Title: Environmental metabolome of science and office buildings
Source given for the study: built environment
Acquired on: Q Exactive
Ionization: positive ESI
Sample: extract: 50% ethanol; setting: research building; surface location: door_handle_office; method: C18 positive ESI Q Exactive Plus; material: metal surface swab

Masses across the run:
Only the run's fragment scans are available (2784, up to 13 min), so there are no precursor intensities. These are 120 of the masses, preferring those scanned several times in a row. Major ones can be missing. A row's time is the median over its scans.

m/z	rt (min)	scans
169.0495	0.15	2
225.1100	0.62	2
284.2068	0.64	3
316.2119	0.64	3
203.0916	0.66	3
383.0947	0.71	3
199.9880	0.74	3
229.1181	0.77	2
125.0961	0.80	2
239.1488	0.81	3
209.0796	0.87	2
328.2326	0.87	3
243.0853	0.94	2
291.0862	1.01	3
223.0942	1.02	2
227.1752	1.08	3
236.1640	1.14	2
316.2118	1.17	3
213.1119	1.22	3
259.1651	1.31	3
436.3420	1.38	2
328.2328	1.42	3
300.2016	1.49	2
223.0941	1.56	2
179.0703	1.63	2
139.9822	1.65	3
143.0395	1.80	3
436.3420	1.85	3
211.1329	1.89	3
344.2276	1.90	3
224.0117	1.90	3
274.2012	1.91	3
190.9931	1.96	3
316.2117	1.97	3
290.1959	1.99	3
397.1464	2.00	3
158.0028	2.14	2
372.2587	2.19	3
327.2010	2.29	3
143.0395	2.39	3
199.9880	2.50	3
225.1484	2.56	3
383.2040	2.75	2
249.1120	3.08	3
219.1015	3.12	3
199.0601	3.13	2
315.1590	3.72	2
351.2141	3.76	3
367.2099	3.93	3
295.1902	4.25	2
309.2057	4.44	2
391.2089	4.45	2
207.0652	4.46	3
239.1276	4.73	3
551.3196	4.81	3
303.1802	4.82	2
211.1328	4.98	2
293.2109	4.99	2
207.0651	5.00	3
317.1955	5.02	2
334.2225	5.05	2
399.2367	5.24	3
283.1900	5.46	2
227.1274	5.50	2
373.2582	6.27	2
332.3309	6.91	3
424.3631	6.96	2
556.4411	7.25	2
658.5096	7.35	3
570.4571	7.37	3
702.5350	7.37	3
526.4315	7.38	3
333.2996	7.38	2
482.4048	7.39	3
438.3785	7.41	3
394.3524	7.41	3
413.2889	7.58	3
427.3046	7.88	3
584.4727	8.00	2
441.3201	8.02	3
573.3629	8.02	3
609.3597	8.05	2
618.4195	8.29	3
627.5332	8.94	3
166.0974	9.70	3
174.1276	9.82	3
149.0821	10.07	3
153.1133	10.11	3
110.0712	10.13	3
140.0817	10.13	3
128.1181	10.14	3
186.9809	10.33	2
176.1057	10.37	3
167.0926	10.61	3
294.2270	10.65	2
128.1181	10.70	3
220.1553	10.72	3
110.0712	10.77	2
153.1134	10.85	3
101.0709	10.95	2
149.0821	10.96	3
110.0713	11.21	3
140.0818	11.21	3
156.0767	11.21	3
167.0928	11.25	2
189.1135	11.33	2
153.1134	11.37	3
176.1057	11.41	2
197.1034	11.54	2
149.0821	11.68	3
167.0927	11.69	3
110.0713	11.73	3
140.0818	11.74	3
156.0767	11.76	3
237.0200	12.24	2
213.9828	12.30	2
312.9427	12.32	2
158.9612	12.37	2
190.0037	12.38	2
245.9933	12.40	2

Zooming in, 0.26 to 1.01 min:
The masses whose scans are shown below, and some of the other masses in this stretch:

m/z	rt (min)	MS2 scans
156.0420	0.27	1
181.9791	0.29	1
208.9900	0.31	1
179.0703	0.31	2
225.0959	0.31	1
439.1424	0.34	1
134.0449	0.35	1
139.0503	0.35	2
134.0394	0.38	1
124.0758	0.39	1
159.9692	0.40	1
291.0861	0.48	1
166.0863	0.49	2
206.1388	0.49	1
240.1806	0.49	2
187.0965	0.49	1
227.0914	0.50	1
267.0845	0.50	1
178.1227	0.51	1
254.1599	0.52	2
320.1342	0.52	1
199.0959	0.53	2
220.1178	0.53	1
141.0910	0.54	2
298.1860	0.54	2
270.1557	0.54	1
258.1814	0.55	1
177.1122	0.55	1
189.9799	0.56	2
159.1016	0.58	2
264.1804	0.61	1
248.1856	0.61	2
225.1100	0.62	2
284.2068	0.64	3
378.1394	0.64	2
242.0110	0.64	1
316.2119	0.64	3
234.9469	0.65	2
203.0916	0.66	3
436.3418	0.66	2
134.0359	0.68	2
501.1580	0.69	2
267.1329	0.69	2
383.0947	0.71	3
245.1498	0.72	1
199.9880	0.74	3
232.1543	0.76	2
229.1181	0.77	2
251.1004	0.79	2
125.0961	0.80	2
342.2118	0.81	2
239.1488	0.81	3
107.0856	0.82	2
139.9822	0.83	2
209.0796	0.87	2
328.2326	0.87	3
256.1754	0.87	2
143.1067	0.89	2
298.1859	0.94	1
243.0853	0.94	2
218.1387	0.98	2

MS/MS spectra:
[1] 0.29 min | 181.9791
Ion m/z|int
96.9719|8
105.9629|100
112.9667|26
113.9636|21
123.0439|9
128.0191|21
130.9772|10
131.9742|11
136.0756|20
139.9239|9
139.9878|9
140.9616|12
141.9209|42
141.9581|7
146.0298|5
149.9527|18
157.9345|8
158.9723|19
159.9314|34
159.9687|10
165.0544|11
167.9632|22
Reads as inorganic or metal-containing ion.

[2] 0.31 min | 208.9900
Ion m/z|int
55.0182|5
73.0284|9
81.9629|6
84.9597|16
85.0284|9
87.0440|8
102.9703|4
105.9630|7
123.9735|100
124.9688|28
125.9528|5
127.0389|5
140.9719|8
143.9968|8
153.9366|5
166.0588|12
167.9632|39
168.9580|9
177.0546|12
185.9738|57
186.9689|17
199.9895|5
Reads as inorganic or metal-containing ion.

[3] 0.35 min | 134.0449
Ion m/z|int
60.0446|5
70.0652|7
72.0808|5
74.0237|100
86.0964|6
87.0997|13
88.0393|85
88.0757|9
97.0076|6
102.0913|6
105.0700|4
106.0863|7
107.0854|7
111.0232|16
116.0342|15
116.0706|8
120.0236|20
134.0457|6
[M+H]+ of C4H7NO4: Aspartic acid, NC(CC(=O)O)C(=O)O. Class: Carboxylic acids and derivatives.
Peaks: 134.0457: C4H8NO4+ (precursor); 116.0342: C4H6NO3+; 88.0393: C3H6NO2+; 74.0237: C2H4NO2+; 60.0446: C2H6NO+
Ranked candidates for C4H7NO4 [M+H]+: Aspartic acid, NC(CC(=O)O)C(=O)O: 0.92; other: 0.08

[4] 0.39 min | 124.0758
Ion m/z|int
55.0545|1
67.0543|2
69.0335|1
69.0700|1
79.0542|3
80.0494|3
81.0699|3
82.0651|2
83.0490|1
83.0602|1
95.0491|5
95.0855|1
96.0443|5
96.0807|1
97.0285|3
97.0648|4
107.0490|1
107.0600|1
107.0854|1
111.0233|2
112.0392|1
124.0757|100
The ion is C7H10NO+.
Peaks: 124.0757: C7H10NO+ (precursor); 107.0490: C7H7O+; 97.0648: C6H9O+; 96.0807: C6H10N+; 96.0443: C5H6NO+; 95.0491: C6H7O+; 83.0490: C5H7O+; 82.0651: C5H8N+; 81.0699: C6H9+; 80.0494: C5H6N+; 79.0542: C6H7+; 69.0700: C5H9+; 69.0335: C4H5O+; 67.0543: C5H7+; 55.0545: C4H7+

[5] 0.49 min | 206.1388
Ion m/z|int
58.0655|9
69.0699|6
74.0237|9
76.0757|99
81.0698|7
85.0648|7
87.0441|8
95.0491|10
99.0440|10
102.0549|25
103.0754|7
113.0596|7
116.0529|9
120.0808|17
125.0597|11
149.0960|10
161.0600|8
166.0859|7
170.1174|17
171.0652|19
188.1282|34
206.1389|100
Level 3: C9H19NO4 | [M+H]+ | Dexpanthenol or isomer | CC(C)(CO)C(O)C(=O)NCCCO. (Lipids and lipid-like molecules / Fatty Acyls).
Peaks: 206.1389: C9H20NO4+ (precursor); 188.1282: C9H18NO3+; 170.1174: C9H16NO2+; 113.0596: C6H9O2+; 103.0754: C5H11O2+; 102.0549: C4H8NO2+; 95.0491: C6H7O+; 85.0648: C5H9O+; 76.0757: C3H10NO+; 74.0237: C2H4NO2+; 69.0699: C5H9+; 58.0655: C3H8N+

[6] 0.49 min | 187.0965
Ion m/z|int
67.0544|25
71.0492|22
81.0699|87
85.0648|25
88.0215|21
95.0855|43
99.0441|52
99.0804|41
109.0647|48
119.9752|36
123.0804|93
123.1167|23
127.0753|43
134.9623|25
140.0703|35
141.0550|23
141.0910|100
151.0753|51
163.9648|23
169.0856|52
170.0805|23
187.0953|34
C9H15O4+; most likely C9H14O4 as [M+H]+. No structure assigned.
Peaks: 187.0953: C9H15O4+ (precursor); 169.0856: C9H13O3+; 151.0753: C9H11O2+; 141.0910: C8H13O2+; 141.0550: C7H9O3+; 127.0753: C7H11O2+; 123.0804: C8H11O+; 109.0647: C7H9O+; 99.0804: C6H11O+; 99.0441: C5H7O2+; 95.0855: C7H11+; 85.0648: C5H9O+; 81.0699: C6H9+; 71.0492: C4H7O+; 67.0544: C5H7+

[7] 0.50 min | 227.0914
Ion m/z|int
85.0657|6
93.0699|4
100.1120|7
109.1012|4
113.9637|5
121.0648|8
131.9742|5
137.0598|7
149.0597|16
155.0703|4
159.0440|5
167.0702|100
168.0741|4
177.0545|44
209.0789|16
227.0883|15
C11H15O5+; most likely C11H14O5 as [M+H]+. No structure assigned.
Peaks: 177.0545: C10H9O3+; 167.0702: C9H11O3+; 159.0440: C10H7O2+; 155.0703: C8H11O3+; 149.0597: C9H9O2+; 137.0598: C8H9O2+; 121.0648: C8H9O+; 109.1012: C8H13+; 93.0699: C7H9+; 85.0657: C5H9O+

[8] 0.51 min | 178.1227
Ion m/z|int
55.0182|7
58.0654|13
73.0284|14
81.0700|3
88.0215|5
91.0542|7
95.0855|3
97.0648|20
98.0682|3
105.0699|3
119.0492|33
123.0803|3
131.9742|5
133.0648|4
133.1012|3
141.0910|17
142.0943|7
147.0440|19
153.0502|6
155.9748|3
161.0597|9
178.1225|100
The ion is C11H16NO+.
Peaks: 178.1225: C11H16NO+ (precursor); 133.1012: C10H13+; 133.0648: C9H9O+; 123.0803: C8H11O+; 119.0492: C8H7O+; 105.0699: C8H9+; 97.0648: C6H9O+; 95.0855: C7H11+; 91.0542: C7H7+; 81.0700: C6H9+; 58.0654: C3H8N+; 55.0182: C3H3O+
Ranked candidates for C11H16NO [M]+: trimethyl(phenacyl)azanium, C[N+](C)(C)CC(=O)c1ccccc1: 0.33; other: 0.67

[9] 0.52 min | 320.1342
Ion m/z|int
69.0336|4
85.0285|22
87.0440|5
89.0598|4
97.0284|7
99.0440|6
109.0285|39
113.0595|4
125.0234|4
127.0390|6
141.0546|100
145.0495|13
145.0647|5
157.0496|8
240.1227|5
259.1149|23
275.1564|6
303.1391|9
C13H22NO8+; most likely C13H18O8 as [M+NH4]+. No structure assigned.
Peaks: 240.1227: C12H18NO4+; 157.0496: C7H9O4+; 145.0647: C10H9O+; 145.0495: C6H9O4+; 141.0546: C7H9O3+; 127.0390: C6H7O3+; 125.0234: C6H5O3+; 113.0595: C6H9O2+; 109.0285: C6H5O2+; 99.0440: C5H7O2+; 97.0284: C5H5O2+; 89.0598: C4H9O2+; 87.0440: C4H7O2+; 85.0285: C4H5O2+; 69.0336: C4H5O+

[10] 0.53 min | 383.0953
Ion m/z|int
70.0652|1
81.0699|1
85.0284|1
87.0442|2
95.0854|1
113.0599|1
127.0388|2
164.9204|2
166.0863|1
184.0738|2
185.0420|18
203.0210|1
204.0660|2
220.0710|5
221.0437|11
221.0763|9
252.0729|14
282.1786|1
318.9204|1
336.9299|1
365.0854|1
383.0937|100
C15H20NaO10+; most likely C15H20O10 as [M+Na]+. No structure assigned.
Peaks: 383.0937: C15H20NaO10+ (precursor); 221.0437: C11H9O5+; 220.0710: C10H13NaO4+•; 185.0420: C6H10NaO5+; 127.0388: C6H7O3+; 113.0599: C6H9O2+; 95.0854: C7H11+; 87.0442: C4H7O2+; 85.0284: C4H5O2+; 81.0699: C6H9+

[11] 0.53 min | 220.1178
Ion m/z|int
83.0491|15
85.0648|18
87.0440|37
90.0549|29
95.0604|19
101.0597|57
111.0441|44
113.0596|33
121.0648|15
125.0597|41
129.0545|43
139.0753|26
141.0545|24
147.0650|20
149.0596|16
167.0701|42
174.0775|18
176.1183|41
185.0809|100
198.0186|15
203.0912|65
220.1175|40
The ion is C9H18NO5+.
Peaks: 220.1175: C9H18NO5+ (precursor); 203.0912: C9H15O5+; 185.0809: C9H13O4+; 167.0701: C9H11O3+; 149.0596: C9H9O2+; 147.0650: C6H11O4+; 141.0545: C7H9O3+; 139.0753: C8H11O2+; 129.0545: C6H9O3+; 125.0597: C7H9O2+; 121.0648: C8H9O+; 113.0596: C6H9O2+; 111.0441: C6H7O2+; 101.0597: C5H9O2+; 87.0440: C4H7O2+; 85.0648: C5H9O+; 83.0491: C5H7O+

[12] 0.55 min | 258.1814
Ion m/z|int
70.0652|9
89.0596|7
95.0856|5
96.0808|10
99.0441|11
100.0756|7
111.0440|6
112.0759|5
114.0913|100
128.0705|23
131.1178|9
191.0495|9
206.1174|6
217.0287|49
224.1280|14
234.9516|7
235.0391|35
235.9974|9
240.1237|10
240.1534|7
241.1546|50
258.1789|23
The ion is C12H24N3O3+.
Peaks: 258.1789: C12H24N3O3+ (precursor); 241.1546: C12H21N2O3+; 131.1178: C6H15N2O+; 128.0705: C6H10NO2+; 114.0913: C6H12NO+; 112.0759: C6H10NO+; 111.0440: C6H7O2+; 100.0756: C5H10NO+; 99.0441: C5H7O2+; 96.0808: C6H10N+; 95.0856: C7H11+; 70.0652: C4H8N+

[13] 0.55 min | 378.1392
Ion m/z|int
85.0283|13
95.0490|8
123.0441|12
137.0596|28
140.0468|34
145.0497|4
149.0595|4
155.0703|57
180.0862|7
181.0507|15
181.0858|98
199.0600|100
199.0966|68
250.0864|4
Elutes with scan 10, and the two masses fit one molecule, C15H20O10, as [M+Na]+ there and [M+NH4]+ here. [M+NH4]+ of C15H20O10: Glucosyringic acid, COc1cc(C(=O)O)cc(OC)c1OC1OC(CO)C(O)C(O)C1O, or an isomer much like it. Class: Tannins.
Peaks: 199.0966: C10H15O4+; 199.0600: C9H11O5+; 181.0858: C10H13O3+; 180.0862: C6H14NO5+; 155.0703: C8H11O3+; 149.0595: C9H9O2+; 145.0497: C6H9O4+; 140.0468: C7H8O3+•; 137.0596: C8H9O2+; 123.0441: C7H7O2+; 95.0490: C6H7O+; 85.0283: C4H5O2+
Ranked candidates for C15H20O10 [M+NH4]+: Glucosyringic acid, COc1cc(C(=O)O)cc(OC)c1OC1OC(CO)C(O)C(O)C1O: 0.35; Benzoic acid + 1O, 2MeO, O-Hex, COc1cc(C(=O)OC2OC(CO)C(O)C(O)C2O)cc(OC)c1O: 0.18; other: 0.47

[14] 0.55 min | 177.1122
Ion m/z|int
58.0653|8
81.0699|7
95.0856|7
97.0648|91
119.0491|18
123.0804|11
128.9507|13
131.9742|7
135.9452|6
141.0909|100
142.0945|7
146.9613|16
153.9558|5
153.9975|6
C8H17O4+; most likely C8H16O4 as [M+H]+. No structure assigned.
Peaks: 141.0909: C8H13O2+; 123.0804: C8H11O+; 97.0648: C6H9O+; 95.0856: C7H11+; 81.0699: C6H9+
Ranked candidates for C8H16O4 [M+H]+: CC(O)C1(O)CCC(O)OC1C (in silico): 0.18; 2,3-Dihydropyrenophorolic acid, CC(O)CCC(O)CCC(=O)O: 0.04; other: 0.78

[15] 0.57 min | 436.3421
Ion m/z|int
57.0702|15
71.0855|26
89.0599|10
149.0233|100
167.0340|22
C26H46NO4+; most likely C26H42O4 as [M+NH4]+. No structure assigned. Class: Benzene and substituted derivatives.
Peaks: 167.0340: C8H7O4+; 149.0233: C8H5O3+; 71.0855: C5H11+; 57.0702: C4H9+
Ranked candidates for C26H42O4 [M+NH4]+: Dinonyl phthalate, CCCCCCCCCOC(=O)c1ccccc1C(=O)OCCCCCCCCC: 0.11; Octyl decyl phthalate, CCCCCCCCCCOC(=O)c1ccccc1C(=O)OCCCCCCCC: 0.05; 1-O-heptyl 2-O-undecyl benzene-1,2-dicarboxylate, CCCCCCCCCCCOC(=O)c1ccccc1C(=O)OCCCCCCC: 0.04; bis(2-ethylheptyl) benzene-1,2-dicarboxylate, CCCCCC(CC)COC(=O)c1ccccc1C(=O)OCC(CC)CCCCC: 0.03; other: 0.77

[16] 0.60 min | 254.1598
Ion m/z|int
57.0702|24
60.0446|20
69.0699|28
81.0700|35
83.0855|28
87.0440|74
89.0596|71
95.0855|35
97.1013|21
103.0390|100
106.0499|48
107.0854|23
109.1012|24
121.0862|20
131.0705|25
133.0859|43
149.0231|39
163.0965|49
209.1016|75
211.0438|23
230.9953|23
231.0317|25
The ion is C10H24NO6+.
Peaks: 209.1016: C8H17O6+; 163.0965: C7H15O4+; 133.0859: C6H13O3+; 131.0705: C6H11O3+; 121.0862: C5H13O3+; 109.1012: C8H13+; 107.0854: C8H11+; 103.0390: C4H7O3+; 97.1013: C7H13+; 95.0855: C7H11+; 89.0596: C4H9O2+; 87.0440: C4H7O2+; 83.0855: C6H11+; 81.0700: C6H9+; 69.0699: C5H9+; 57.0702: C4H9+

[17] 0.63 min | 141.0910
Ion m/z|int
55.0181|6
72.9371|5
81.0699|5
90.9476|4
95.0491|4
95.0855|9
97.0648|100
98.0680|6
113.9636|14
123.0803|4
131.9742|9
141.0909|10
Comes out with scan 14, and the two masses fit one molecule, C8H16O4, as [M+H]+ there and [M+H-2H2O]+ here. The ion is then C8H13O2+.
Peaks: 141.0909: C8H13O2+ (precursor); 123.0803: C8H11O+; 97.0648: C6H9O+; 95.0855: C7H11+; 95.0491: C6H7O+; 81.0699: C6H9+; 55.0181: C3H3O+

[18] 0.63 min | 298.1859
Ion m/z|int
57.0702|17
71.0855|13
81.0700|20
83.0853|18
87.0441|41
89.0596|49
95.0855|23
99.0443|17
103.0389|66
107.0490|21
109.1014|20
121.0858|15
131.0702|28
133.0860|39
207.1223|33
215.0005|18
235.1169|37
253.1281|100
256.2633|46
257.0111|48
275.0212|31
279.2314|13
C12H28NO7+; most likely C12H24O7 as [M+NH4]+. No structure assigned.
Peaks: 253.1281: C10H21O7+; 235.1169: C10H19O6+; 207.1223: C9H19O5+; 133.0860: C6H13O3+; 131.0702: C6H11O3+; 121.0858: C5H13O3+; 109.1014: C8H13+; 107.0490: C7H7O+; 103.0389: C4H7O3+; 99.0443: C5H7O2+; 95.0855: C7H11+; 89.0596: C4H9O2+; 87.0441: C4H7O2+; 83.0853: C6H11+; 81.0700: C6H9+; 71.0855: C5H11+; 57.0702: C4H9+

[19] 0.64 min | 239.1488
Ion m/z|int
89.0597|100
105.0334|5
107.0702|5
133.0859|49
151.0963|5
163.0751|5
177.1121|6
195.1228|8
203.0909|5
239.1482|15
The ion is C10H23O6+. Class: Organooxygen compounds. May be an in-source fragment.
Peaks: 239.1482: C10H23O6+ (precursor); 195.1228: C8H19O5+; 177.1121: C8H17O4+; 151.0963: C6H15O4+; 133.0859: C6H13O3+; 107.0702: C4H11O3+; 105.0334: C7H5O+; 89.0597: C4H9O2+

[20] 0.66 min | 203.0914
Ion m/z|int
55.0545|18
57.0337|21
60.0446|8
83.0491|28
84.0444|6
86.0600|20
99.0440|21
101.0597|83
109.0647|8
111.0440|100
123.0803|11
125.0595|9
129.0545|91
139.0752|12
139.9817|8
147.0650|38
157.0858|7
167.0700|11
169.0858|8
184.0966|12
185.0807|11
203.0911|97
The ion is C9H15O5+.
Peaks: 203.0911: C9H15O5+ (precursor); 185.0807: C9H13O4+; 167.0700: C9H11O3+; 157.0858: C8H13O3+; 147.0650: C6H11O4+; 139.0752: C8H11O2+; 129.0545: C6H9O3+; 125.0595: C7H9O2+; 123.0803: C8H11O+; 111.0440: C6H7O2+; 109.0647: C7H9O+; 101.0597: C5H9O2+; 99.0440: C5H7O2+; 83.0491: C5H7O+; 57.0337: C3H5O+; 55.0545: C4H7+

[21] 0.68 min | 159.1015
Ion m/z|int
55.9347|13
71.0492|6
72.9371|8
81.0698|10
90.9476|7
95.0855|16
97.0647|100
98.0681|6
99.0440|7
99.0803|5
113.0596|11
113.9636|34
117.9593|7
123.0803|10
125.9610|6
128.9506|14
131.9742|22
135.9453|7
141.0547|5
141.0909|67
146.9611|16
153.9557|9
Comes out with scan 14, and together they fit one molecule, C8H16O4, as [M+H]+ there and [M+H-H2O]+ here. That would make the ion C8H15O3+.
Peaks: 141.0909: C8H13O2+; 123.0803: C8H11O+; 113.0596: C6H9O2+; 99.0803: C6H11O+; 99.0440: C5H7O2+; 97.0647: C6H9O+; 95.0855: C7H11+; 81.0698: C6H9+; 71.0492: C4H7O+

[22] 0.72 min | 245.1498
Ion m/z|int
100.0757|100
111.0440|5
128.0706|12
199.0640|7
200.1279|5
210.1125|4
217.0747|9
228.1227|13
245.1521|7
C11H21N2O4+; most likely C11H20N2O4 as [M+H]+. No structure assigned.
Peaks: 245.1521: C11H21N2O4+ (precursor); 228.1227: C11H18NO4+; 210.1125: C11H16NO3+; 200.1279: C10H18NO3+; 128.0706: C6H10NO2+; 111.0440: C6H7O2+; 100.0757: C5H10NO+

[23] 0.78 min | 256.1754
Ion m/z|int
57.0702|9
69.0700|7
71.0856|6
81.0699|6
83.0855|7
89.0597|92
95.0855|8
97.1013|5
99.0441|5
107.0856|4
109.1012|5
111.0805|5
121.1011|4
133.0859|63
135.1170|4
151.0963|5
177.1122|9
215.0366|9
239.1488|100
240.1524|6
Likely pentaethylene glycol, OCCOCCOCCOCCOCCO (C10H22O6, [M+NH4]+). Class: Organooxygen compounds.
Peaks: 239.1488: C10H23O6+; 177.1122: C8H17O4+; 151.0963: C6H15O4+; 133.0859: C6H13O3+; 121.1011: C9H13+; 111.0805: C7H11O+; 109.1012: C8H13+; 107.0856: C8H11+; 99.0441: C5H7O2+; 97.1013: C7H13+; 95.0855: C7H11+; 89.0597: C4H9O2+; 83.0855: C6H11+; 81.0699: C6H9+; 71.0856: C5H11+; 69.0700: C5H9+; 57.0702: C4H9+
Ranked candidates for C10H22O6 [M+NH4]+: pentaethylene glycol, OCCOCCOCCOCCOCCO: 0.87; other: 0.13

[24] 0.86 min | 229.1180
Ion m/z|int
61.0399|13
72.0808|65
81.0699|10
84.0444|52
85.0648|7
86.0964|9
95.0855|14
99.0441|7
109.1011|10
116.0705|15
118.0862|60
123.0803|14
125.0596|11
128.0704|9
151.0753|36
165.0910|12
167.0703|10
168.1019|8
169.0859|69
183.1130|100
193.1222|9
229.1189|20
C10H17N2O4+; most likely C10H16N2O4 as [M+H]+. No structure assigned. Class: Carboxylic acids and derivatives.
Peaks: 229.1189: C10H17N2O4+ (precursor); 183.1130: C9H15N2O2+; 169.0859: C9H13O3+; 168.1019: C9H14NO2+; 167.0703: C9H11O3+; 151.0753: C9H11O2+; 128.0704: C6H10NO2+; 125.0596: C7H9O2+; 123.0803: C8H11O+; 118.0862: C5H12NO2+; 116.0705: C5H10NO2+; 109.1011: C8H13+; 99.0441: C5H7O2+; 95.0855: C7H11+; 86.0964: C5H12N+; 85.0648: C5H9O+; 84.0444: C4H6NO+; 81.0699: C6H9+; 72.0808: C4H10N+

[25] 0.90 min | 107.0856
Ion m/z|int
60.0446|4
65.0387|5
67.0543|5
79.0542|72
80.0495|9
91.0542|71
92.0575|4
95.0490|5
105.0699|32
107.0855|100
The ion is C8H11+. May be an in-source fragment.
Peaks: 107.0855: C8H11+ (precursor); 91.0542: C7H7+; 79.0542: C6H7+; 67.0543: C5H7+; 65.0387: C5H5+

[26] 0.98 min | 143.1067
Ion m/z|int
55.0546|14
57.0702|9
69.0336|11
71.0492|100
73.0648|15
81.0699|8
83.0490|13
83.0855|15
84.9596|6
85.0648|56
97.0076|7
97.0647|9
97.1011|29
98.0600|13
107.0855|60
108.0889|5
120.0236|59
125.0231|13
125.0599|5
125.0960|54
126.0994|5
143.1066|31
The ion is C8H15O2+.
Peaks: 143.1066: C8H15O2+ (precursor); 125.0960: C8H13O+; 107.0855: C8H11+; 97.1011: C7H13+; 97.0647: C6H9O+; 85.0648: C5H9O+; 83.0855: C6H11+; 83.0490: C5H7O+; 81.0699: C6H9+; 73.0648: C4H9O+; 71.0492: C4H7O+; 69.0336: C4H5O+; 57.0702: C4H9+; 55.0546: C4H7+

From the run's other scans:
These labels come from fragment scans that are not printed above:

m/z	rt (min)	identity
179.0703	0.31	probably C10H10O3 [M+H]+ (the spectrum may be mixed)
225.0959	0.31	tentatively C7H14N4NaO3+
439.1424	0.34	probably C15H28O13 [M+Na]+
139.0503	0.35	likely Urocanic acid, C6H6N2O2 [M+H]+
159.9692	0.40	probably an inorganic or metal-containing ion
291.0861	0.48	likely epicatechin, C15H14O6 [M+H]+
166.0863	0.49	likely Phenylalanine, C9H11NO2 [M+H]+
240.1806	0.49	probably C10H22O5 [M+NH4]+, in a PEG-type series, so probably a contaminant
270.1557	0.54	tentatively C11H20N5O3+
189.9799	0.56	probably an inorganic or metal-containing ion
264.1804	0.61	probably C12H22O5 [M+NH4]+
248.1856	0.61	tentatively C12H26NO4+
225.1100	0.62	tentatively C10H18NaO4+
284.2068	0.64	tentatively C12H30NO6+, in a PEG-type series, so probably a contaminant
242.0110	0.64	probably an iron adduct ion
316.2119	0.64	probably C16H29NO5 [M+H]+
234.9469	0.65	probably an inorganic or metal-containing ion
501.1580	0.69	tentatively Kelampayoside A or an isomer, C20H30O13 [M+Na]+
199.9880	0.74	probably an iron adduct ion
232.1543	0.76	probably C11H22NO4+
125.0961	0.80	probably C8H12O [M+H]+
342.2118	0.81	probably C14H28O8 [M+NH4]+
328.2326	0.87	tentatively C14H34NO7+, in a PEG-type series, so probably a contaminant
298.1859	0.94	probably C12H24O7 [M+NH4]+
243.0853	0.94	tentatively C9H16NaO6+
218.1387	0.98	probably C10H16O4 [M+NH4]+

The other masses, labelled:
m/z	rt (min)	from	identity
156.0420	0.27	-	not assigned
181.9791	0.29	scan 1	probably an inorganic or metal-containing ion
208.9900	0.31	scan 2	probably an inorganic or metal-containing ion
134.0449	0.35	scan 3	Aspartic acid, C4H7NO4 [M+H]+
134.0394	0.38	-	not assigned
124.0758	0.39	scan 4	C7H10NO+
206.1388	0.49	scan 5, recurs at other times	tentatively Dexpanthenol or an isomer, C9H19NO4 [M+H]+ (perhaps background, or a peak's tail)
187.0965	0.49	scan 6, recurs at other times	probably C9H14O4 [M+H]+ (perhaps background, or a peak's tail)
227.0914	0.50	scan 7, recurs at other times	probably C11H14O5 [M+H]+ (perhaps background, or a peak's tail)
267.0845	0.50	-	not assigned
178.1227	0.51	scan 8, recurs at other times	C11H16NO+ (perhaps background, or a peak's tail)
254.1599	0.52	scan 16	C10H24NO6+
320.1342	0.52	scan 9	probably C13H18O8 [M+NH4]+
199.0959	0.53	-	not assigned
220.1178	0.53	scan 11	C9H18NO5+
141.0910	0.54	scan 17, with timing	probably [M+H-2H2O]+ of the molecule that gives 177.1122 (C8H16O4)
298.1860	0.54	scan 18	probably C12H24O7 [M+NH4]+
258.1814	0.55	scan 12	C12H24N3O3+
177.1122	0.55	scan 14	probably C8H16O4 [M+H]+
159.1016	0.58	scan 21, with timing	probably [M+H-H2O]+ of the molecule that gives 177.1122 (C8H16O4)
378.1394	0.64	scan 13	Glucosyringic acid or an isomer, C15H20O10 [M+NH4]+
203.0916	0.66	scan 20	C9H15O5+
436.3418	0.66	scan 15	probably C26H42O4 [M+NH4]+
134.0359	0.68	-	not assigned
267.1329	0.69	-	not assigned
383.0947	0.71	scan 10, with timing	probably [M+Na]+ of the molecule that gives 378.1394 (Glucosyringic acid or an isomer)
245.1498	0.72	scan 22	probably C11H20N2O4 [M+H]+
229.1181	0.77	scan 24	probably C10H16N2O4 [M+H]+
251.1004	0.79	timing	probably [M+Na]+ of the molecule that gives 229.1181 (C10H16N2O4)
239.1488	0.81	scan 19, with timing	probably [M+H]+ of the molecule that gives 256.1754 (likely pentaethylene glycol), usually a lab contaminant
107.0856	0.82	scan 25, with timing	probably [M+H-H2O]+ of the molecule that gives 125.0961 (C8H12O)
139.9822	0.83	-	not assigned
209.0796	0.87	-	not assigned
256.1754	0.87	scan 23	likely pentaethylene glycol, C10H22O6 [M+NH4]+, usually a lab contaminant
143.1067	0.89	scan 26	C8H15O2+

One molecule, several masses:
- At 0.55 min, 3 masses probably come from one molecule, C8H16O4: 177.1122 [M+H]+, 159.1016 [M+H-H2O]+ and 141.0910 [M+H-2H2O]+.
- At 0.64 min, 2 masses probably come from one molecule, Glucosyringic acid or an isomer (C15H20O10): 378.1394 [M+NH4]+ and 383.0947 [M+Na]+.
- At 0.77 min, 2 masses probably come from one molecule, C10H16N2O4: 229.1181 [M+H]+ and 251.1004 [M+Na]+.
- At 0.80 min, 2 masses probably come from one molecule, C8H12O: 125.0961 [M+H]+ and 107.0856 [M+H-H2O]+.
- At 0.87 min, 2 masses probably come from one molecule, likely pentaethylene glycol (C10H22O6), usually a lab contaminant: 256.1754 [M+NH4]+ and 239.1488 [M+H]+.